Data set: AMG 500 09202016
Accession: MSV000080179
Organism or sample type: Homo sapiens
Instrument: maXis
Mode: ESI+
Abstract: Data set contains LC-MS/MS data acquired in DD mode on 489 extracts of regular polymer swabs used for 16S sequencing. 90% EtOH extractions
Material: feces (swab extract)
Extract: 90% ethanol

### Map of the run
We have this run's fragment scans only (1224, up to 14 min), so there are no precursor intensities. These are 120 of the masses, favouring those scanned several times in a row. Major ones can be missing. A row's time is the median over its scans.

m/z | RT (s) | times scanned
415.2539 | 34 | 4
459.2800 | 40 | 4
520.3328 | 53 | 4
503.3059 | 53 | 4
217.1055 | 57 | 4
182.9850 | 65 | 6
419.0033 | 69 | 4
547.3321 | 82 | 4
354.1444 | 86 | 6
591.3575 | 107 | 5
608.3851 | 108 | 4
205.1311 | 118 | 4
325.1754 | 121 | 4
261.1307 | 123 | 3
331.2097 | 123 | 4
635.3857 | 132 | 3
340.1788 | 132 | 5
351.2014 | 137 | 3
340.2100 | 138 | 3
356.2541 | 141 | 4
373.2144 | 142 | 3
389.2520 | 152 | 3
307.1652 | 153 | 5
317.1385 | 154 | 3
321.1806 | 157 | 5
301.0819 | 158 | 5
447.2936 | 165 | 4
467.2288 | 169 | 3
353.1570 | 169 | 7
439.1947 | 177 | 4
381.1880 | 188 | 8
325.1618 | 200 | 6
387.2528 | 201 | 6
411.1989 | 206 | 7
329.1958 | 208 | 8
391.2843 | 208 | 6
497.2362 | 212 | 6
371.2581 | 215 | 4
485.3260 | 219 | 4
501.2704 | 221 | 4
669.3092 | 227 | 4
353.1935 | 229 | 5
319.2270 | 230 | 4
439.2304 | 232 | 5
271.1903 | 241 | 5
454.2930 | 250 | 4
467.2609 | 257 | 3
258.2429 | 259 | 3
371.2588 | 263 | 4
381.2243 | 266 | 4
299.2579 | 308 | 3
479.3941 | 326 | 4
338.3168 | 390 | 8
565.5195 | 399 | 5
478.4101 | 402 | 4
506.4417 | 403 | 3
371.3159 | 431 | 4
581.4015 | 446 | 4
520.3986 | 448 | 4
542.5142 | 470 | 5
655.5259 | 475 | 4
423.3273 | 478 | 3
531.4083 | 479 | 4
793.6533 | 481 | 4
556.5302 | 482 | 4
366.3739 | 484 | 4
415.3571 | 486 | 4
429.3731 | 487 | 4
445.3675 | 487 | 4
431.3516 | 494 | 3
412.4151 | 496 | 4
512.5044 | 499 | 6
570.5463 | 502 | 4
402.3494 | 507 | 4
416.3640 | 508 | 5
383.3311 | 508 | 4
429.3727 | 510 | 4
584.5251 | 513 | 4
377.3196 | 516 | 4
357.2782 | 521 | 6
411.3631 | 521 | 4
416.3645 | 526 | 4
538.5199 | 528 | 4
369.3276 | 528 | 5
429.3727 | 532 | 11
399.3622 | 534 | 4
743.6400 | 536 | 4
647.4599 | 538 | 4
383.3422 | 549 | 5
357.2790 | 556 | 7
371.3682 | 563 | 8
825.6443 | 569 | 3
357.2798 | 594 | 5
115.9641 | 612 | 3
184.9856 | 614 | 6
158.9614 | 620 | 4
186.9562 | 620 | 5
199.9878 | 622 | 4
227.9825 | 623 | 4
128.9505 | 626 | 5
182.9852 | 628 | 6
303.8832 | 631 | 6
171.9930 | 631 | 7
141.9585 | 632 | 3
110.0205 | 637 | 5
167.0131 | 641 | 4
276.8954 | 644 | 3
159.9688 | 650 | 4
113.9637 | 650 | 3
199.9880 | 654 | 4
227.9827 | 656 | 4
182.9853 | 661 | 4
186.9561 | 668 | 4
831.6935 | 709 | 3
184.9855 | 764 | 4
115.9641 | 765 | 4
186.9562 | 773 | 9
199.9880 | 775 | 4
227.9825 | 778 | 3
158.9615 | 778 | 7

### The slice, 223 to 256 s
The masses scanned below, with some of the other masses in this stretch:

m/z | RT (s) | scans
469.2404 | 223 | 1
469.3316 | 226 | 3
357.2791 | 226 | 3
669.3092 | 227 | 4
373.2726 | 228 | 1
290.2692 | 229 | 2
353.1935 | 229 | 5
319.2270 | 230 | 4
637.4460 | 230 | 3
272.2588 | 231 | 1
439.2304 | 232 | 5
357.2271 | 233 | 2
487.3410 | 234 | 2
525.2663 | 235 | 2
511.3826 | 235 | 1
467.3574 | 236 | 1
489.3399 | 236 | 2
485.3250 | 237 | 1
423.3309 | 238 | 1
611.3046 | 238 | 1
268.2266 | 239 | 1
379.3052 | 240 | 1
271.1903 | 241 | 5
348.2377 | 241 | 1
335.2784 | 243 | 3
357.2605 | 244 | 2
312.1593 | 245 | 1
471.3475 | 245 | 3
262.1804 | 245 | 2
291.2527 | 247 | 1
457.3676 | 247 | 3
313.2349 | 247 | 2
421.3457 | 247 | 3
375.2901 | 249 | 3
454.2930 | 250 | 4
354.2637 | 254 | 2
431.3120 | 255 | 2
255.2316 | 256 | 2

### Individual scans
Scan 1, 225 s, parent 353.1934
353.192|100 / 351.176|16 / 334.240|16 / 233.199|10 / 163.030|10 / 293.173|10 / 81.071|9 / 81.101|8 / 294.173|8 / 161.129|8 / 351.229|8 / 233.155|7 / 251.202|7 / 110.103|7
Mass differences fit C2H4O2 to 293.173. Tentative composition C17H30NaO6+. This scan alone may not settle the call.

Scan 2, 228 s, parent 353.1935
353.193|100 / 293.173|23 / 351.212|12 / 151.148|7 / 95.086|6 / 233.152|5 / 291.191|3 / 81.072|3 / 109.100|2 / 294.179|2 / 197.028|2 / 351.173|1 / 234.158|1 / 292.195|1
Mass differences fit C2H4O2 to 293.173. Tentative composition C17H30NaO6+. This scan alone may not settle the call.

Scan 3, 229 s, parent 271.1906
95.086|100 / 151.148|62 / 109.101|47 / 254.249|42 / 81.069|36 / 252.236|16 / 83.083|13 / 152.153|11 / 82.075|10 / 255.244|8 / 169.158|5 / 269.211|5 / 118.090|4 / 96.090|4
Ion C15H27O4+, likely [M+H]+ of C15H26O4; structure open. This scan alone may not settle the call.

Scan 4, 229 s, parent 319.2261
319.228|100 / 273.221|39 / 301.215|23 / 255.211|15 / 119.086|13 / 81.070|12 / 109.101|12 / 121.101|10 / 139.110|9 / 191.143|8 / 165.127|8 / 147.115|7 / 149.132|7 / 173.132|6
Composition C20H31O3+; not identified further. Class: Prenol lipids.
Candidates for C20H30O3 [M+H]+, with the chance of each: Isosteviol, CC12CCC3C(CCC4C(C)(C(=O)O)CCCC34C)(CC1=O)C2 0.25; Steviol, C=C1CC23CCC4C(C)(C(=O)O)CCCC4(C)C2CCC1(O)C3 0.18; other 0.57

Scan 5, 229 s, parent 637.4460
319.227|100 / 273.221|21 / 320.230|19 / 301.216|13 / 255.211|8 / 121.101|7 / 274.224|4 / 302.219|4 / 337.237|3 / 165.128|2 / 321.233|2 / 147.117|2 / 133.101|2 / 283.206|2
Fragments: 319.227 C20H31O3+, 301.216 C20H29O2+, 273.221 C19H29O+. Composition C40H61O6+; not identified further.

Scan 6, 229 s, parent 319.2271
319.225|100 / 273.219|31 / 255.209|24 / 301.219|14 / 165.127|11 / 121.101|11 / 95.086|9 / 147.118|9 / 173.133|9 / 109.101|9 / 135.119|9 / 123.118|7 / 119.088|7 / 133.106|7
Composition C20H31O3+; not identified further.

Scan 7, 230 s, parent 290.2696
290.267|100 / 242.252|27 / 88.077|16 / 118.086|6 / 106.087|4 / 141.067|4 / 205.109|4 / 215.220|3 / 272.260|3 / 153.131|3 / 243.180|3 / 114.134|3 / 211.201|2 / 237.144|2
Mass differences fit H2O to 272.260. Low-mass fragments fit 118.086 C5H12NO2+, 106.087 C4H12NO2+.

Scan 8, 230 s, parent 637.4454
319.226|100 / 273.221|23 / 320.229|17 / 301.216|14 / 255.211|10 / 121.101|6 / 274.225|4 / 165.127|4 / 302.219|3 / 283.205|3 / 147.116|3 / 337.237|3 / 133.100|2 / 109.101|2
Composition C40H61O6+; not identified further.

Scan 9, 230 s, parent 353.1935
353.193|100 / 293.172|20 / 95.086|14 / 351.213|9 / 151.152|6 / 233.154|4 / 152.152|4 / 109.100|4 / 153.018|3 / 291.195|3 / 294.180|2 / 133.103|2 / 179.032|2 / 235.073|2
Mass differences fit C2H4O2 to 293.172. Tentative composition C17H30NaO6+. This scan alone may not settle the call.

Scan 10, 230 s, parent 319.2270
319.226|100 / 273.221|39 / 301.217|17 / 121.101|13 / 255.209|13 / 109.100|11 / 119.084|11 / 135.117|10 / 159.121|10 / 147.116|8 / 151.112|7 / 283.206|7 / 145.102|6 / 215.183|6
Composition C20H31O3+; not identified further. Class: Prenol lipids.
Candidates, with the chance of each: Isosteviol, CC12CCC3C(CCC4C(C)(C(=O)O)CCCC34C)(CC1=O)C2 as [M+H]+ 0.33; Steviol, C=C1CC23CCC4C(C)(C(=O)O)CCCC4(C)C2CCC1(O)C3 as [M+H]+ 0.08; C=C1CCC2C(C)(C(=O)O)CCCC2(C)C1CCC(=CCO)CO as [M+H-H2O]+ 0.08; other 0.51

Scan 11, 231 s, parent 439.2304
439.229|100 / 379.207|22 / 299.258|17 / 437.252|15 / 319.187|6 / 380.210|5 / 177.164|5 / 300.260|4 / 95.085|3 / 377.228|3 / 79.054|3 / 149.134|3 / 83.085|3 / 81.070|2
Ion C21H36NaO8+, likely [M+Na]+ of C21H36O8; structure open.

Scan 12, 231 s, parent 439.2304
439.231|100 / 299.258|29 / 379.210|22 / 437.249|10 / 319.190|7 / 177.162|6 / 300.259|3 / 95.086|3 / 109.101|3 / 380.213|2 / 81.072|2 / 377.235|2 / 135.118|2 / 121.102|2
Ion C21H36NaO8+, likely [M+Na]+ of C21H36O8; structure open.

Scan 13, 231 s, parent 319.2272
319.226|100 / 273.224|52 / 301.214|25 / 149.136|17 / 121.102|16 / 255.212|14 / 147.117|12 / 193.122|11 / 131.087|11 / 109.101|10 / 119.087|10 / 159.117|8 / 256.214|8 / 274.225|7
Mass differences fit CH2O2 + H2O to 255.212. Composition C20H31O3+; not identified further.

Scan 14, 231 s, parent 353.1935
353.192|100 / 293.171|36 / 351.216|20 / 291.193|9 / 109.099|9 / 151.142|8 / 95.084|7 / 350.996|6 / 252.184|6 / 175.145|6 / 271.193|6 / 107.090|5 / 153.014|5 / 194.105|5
Tentative composition C17H30NaO6+.

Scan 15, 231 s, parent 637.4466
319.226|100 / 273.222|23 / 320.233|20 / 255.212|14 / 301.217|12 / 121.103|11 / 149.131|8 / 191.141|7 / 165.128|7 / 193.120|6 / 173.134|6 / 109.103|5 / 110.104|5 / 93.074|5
The ion at 319.226 would be the monomer if this is a proton-bound dimer. Low-mass fragments fit 165.128 C11H17O+. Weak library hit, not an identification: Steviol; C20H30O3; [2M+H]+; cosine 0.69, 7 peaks.

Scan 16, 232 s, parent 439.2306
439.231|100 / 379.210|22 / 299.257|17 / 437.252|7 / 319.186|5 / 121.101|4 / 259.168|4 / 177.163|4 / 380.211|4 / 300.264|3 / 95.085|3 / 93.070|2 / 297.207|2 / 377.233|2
Mass differences fit C2H4O2 to 379.210, C6H12O6 to 259.168. Tentative composition C21H36NaO8+. This scan alone may not settle the call.

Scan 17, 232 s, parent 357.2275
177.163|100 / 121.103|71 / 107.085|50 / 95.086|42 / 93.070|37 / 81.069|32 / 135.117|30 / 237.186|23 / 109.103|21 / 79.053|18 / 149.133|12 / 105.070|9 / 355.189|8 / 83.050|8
Composition C19H33O6+; not identified further. This scan alone may not settle the call.

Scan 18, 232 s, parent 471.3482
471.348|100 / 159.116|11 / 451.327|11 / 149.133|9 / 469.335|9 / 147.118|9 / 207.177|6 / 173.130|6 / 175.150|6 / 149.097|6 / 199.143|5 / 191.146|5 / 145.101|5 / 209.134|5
Fragment formulas: 159.116 C12H15+, 149.133 C11H17+, 149.097 C10H13O+. Tentative composition C30H47O4+.

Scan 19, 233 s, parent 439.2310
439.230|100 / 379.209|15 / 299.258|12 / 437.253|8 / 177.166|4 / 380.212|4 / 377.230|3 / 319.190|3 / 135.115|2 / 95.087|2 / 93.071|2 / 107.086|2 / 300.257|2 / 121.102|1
Mass differences fit C2H4O2 to 379.209. Tentative composition C21H36NaO8+. This scan alone may not settle the call.

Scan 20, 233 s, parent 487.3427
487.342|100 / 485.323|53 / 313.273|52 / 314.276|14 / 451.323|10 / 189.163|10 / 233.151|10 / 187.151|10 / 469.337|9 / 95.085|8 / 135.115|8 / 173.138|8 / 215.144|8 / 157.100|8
Assigned ions: 313.273 C19H37O3+, 189.163 C14H21+, 95.085 C7H11+. Tentative composition C30H47O5+.

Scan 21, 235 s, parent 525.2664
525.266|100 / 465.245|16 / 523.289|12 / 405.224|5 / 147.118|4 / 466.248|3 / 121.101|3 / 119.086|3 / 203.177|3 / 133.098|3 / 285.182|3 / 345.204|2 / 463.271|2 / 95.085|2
Mass differences fit C2H4O2 to 465.245, C6H12O6 to 345.204. Tentative composition C25H42NaO10+. This scan alone may not settle the call.

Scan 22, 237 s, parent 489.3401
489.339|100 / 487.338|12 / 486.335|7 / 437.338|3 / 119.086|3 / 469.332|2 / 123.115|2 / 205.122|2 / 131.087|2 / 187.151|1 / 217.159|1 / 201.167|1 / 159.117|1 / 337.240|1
Low-mass fragments fit 159.117 C12H15+, 119.086 C9H11+.

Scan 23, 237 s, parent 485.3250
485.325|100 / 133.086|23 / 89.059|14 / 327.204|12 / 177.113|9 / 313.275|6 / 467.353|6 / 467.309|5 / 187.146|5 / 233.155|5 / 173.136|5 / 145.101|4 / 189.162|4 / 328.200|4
Peaks explained: 313.275 C19H37O3+, 145.101 C11H13+. Tentative composition C30H45O5+.

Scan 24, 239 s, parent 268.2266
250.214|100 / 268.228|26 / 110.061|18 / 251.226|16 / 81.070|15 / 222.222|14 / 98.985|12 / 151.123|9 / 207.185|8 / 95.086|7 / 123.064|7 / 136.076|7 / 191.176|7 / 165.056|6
Mass differences fit CH2O2 to 222.222. Tentative composition C16H30NO2+. Another ion of the same compound would help confirm this.

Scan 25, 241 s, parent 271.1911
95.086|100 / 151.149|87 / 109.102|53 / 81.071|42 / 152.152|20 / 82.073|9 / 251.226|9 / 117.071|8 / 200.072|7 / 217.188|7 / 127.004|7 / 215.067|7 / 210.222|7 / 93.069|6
Tentative composition C15H27O4+. This scan alone may not settle the call.

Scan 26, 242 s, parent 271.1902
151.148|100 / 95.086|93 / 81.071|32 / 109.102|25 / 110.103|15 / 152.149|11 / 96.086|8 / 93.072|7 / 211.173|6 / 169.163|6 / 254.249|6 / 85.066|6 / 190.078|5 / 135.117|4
Ion C15H27O4+, likely [M+H]+ of C15H26O4; structure open.
Candidates for C15H26O4 [M+H]+, with the chance of each: [(Z)-2-acetyloxyundec-5-enyl] acetate, CCCCCC=CCCC(COC(C)=O)OC(C)=O 0.08; CC(=O)OCCC1C(C)(C)CCCC1(C)OC(C)=O 0.04; CCCCCC=CCC(CCOC(C)=O)OC(C)=O (in silico) 0.03; other 0.85

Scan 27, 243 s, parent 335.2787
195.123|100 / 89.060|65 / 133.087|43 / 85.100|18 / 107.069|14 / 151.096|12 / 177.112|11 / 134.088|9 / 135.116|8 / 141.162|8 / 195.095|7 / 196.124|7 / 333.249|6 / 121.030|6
Ion C18H39O5+, likely [M+H]+ of C18H38O5; structure open. This scan alone may not settle the call.
Candidates for C18H38O5 [M+H]+, with the chance of each: 2-[2-[2-(2-decoxyethoxy)ethoxy]ethoxy]ethanol, CCCCCCCCCCOCCOCCOCCOCCO 0.27; 2-[2-[2-[2-(3-methylnonoxy)ethoxy]ethoxy]ethoxy]ethanol, CCCCCCC(C)CCOCCOCCOCCOCCO 0.05; 2-[2-[2-[2-(2-methylnonoxy)ethoxy]ethoxy]ethoxy]ethanol, CCCCCCCC(C)COCCOCCOCCOCCO 0.05; 2-[2-[2-[2-(6-methylnonoxy)ethoxy]ethoxy]ethoxy]ethanol, CCCC(C)CCCCCOCCOCCOCCOCCO 0.03; 2-[2-[2-[2-(4-methylnonoxy)ethoxy]ethoxy]ethoxy]ethanol, CCCCCC(C)CCCOCCOCCOCCOCCO 0.03; other 0.57

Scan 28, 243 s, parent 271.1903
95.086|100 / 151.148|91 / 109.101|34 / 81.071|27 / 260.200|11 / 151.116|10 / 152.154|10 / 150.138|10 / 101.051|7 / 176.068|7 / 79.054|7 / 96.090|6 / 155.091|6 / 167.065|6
Composition C15H27O4+; not identified further. This scan alone may not settle the call.

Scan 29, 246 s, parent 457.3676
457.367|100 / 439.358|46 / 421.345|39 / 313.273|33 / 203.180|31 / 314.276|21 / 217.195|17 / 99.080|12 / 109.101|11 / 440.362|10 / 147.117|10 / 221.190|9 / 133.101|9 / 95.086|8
Assigned product ions: 439.358 C30H47O2+, 421.345 C30H45O+. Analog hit: a known compound | CC(=CCCC(CO)C1CCC2(C)C3=C(CCC12C)C1(C)CCC(=O)C(C)(C)C1CC3)C(=O)O | [M+H]+ | delta -13.9793 | +H2 -O. Formula C30H48O3, [M+H]+. The link is tentative.

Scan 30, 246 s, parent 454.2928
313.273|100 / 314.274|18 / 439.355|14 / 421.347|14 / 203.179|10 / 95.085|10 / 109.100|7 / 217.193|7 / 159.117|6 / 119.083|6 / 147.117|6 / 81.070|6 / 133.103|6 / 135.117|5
Level 3: LPE 16:0 | C21H44NO7P | [M+H]+.

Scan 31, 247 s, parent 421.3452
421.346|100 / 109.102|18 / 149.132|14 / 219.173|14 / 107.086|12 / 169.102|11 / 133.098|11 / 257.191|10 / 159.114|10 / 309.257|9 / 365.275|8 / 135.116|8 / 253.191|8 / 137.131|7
Comes out with scan 29, and together they fit one molecule, C30H48O3, as [M+H]+ there and [M+H-2H2O]+ here. So this ion is probably C30H45O+.

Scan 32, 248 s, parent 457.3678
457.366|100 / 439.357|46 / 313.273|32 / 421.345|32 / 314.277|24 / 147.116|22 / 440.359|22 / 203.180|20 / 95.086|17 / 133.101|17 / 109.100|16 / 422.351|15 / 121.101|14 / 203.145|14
Fragments: 439.357 C30H47O2+, 421.345 C30H45O+, 203.180 C15H23+, 147.116 C11H15+. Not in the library, but it fragments like a known compound (CC(=CCCC(CO)C1CCC2(C)C3=C(CCC12C)C1(C)CCC(=O)C(C)(C)C1CC3)C(=O)O) offset by -13.9793 = +H2 -O. Likely C30H48O3, observed as [M+H]+. Treat the relationship as a lead only.

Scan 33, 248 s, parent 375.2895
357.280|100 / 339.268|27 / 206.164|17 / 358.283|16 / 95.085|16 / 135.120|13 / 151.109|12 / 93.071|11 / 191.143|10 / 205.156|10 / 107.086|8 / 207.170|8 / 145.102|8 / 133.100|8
Composition C24H39O3+; not identified further. Class: Steroids and steroid derivatives.

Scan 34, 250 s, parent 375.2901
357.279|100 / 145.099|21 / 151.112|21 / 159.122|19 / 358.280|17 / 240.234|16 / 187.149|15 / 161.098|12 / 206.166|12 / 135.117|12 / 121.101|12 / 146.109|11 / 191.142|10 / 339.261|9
Peaks explained: 357.279 C24H37O2+, 191.142 C13H19O+, 151.112 C10H15O+, 135.117 C10H15+, 121.101 C9H13+. Composition C24H39O3+; not identified further.

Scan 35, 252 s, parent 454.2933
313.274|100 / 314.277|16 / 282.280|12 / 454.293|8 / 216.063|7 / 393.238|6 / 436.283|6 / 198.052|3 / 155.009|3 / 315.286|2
LPE 16:0, C21H44NO7P, [M+H]+; lysophosphatidylethanolamine by its class-specific fragments.

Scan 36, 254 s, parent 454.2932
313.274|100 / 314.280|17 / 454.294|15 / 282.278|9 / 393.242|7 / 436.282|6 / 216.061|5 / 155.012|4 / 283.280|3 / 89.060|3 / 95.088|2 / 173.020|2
[M+H]+ of LPE 16:0, C21H44NO7P (rule-based lipid annotation). Branching and the place of the chain on the backbone are not determined.

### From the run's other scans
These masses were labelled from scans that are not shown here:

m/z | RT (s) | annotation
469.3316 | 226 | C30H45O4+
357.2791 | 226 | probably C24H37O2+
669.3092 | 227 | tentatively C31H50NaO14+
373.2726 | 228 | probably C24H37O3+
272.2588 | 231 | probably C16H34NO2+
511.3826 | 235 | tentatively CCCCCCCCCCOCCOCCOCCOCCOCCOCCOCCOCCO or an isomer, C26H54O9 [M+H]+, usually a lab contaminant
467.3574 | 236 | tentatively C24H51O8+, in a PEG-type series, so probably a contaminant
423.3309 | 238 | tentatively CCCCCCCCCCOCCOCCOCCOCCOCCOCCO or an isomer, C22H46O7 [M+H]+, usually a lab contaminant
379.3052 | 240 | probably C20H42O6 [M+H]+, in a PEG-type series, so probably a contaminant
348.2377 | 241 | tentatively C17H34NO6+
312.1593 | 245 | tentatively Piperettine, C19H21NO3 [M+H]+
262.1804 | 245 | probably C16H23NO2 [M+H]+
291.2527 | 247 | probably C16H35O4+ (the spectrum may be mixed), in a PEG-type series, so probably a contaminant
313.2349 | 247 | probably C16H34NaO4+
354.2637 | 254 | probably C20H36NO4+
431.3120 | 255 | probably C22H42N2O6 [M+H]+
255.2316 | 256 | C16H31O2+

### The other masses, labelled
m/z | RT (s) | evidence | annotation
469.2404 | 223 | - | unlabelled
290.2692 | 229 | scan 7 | unlabelled
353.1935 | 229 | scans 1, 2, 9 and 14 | tentatively C17H30NaO6+
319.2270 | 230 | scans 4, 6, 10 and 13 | C20H31O3+
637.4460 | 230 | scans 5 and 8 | C40H61O6+
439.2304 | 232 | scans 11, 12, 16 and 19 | probably C21H36O8 [M+Na]+
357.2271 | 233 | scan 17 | probably C19H33O6+
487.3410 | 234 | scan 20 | tentatively C30H47O5+
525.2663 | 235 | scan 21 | tentatively C25H42NaO10+
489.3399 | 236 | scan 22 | unlabelled
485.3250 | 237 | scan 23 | tentatively C30H45O5+
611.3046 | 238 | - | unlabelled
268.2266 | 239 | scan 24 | tentatively C16H30NO2+
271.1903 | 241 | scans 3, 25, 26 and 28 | probably C15H26O4 [M+H]+
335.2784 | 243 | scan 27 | probably C18H38O5 [M+H]+, in a PEG-type series, so probably a contaminant
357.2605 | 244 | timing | probably [M+Na]+ of the molecule that gives 335.2784 (C18H38O5), in a PEG-type series, so probably a contaminant
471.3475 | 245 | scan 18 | tentatively C30H47O4+
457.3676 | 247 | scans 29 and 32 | probably C30H48O3 [M+H]+
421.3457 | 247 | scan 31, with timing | probably [M+H-2H2O]+ of the molecule that gives 457.3676 (C30H48O3)
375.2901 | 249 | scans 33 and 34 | C24H39O3+
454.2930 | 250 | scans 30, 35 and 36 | LPE 16:0, C21H44NO7P [M+H]+

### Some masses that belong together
- At 243 s, 2 masses probably come from one molecule, C18H38O5, in a PEG-type series, so probably a contaminant: 335.2784 [M+H]+ and 357.2605 [M+Na]+.
- At 247 s, 2 masses probably come from one molecule, C30H48O3: 457.3676 [M+H]+ and 421.3457 [M+H-2H2O]+.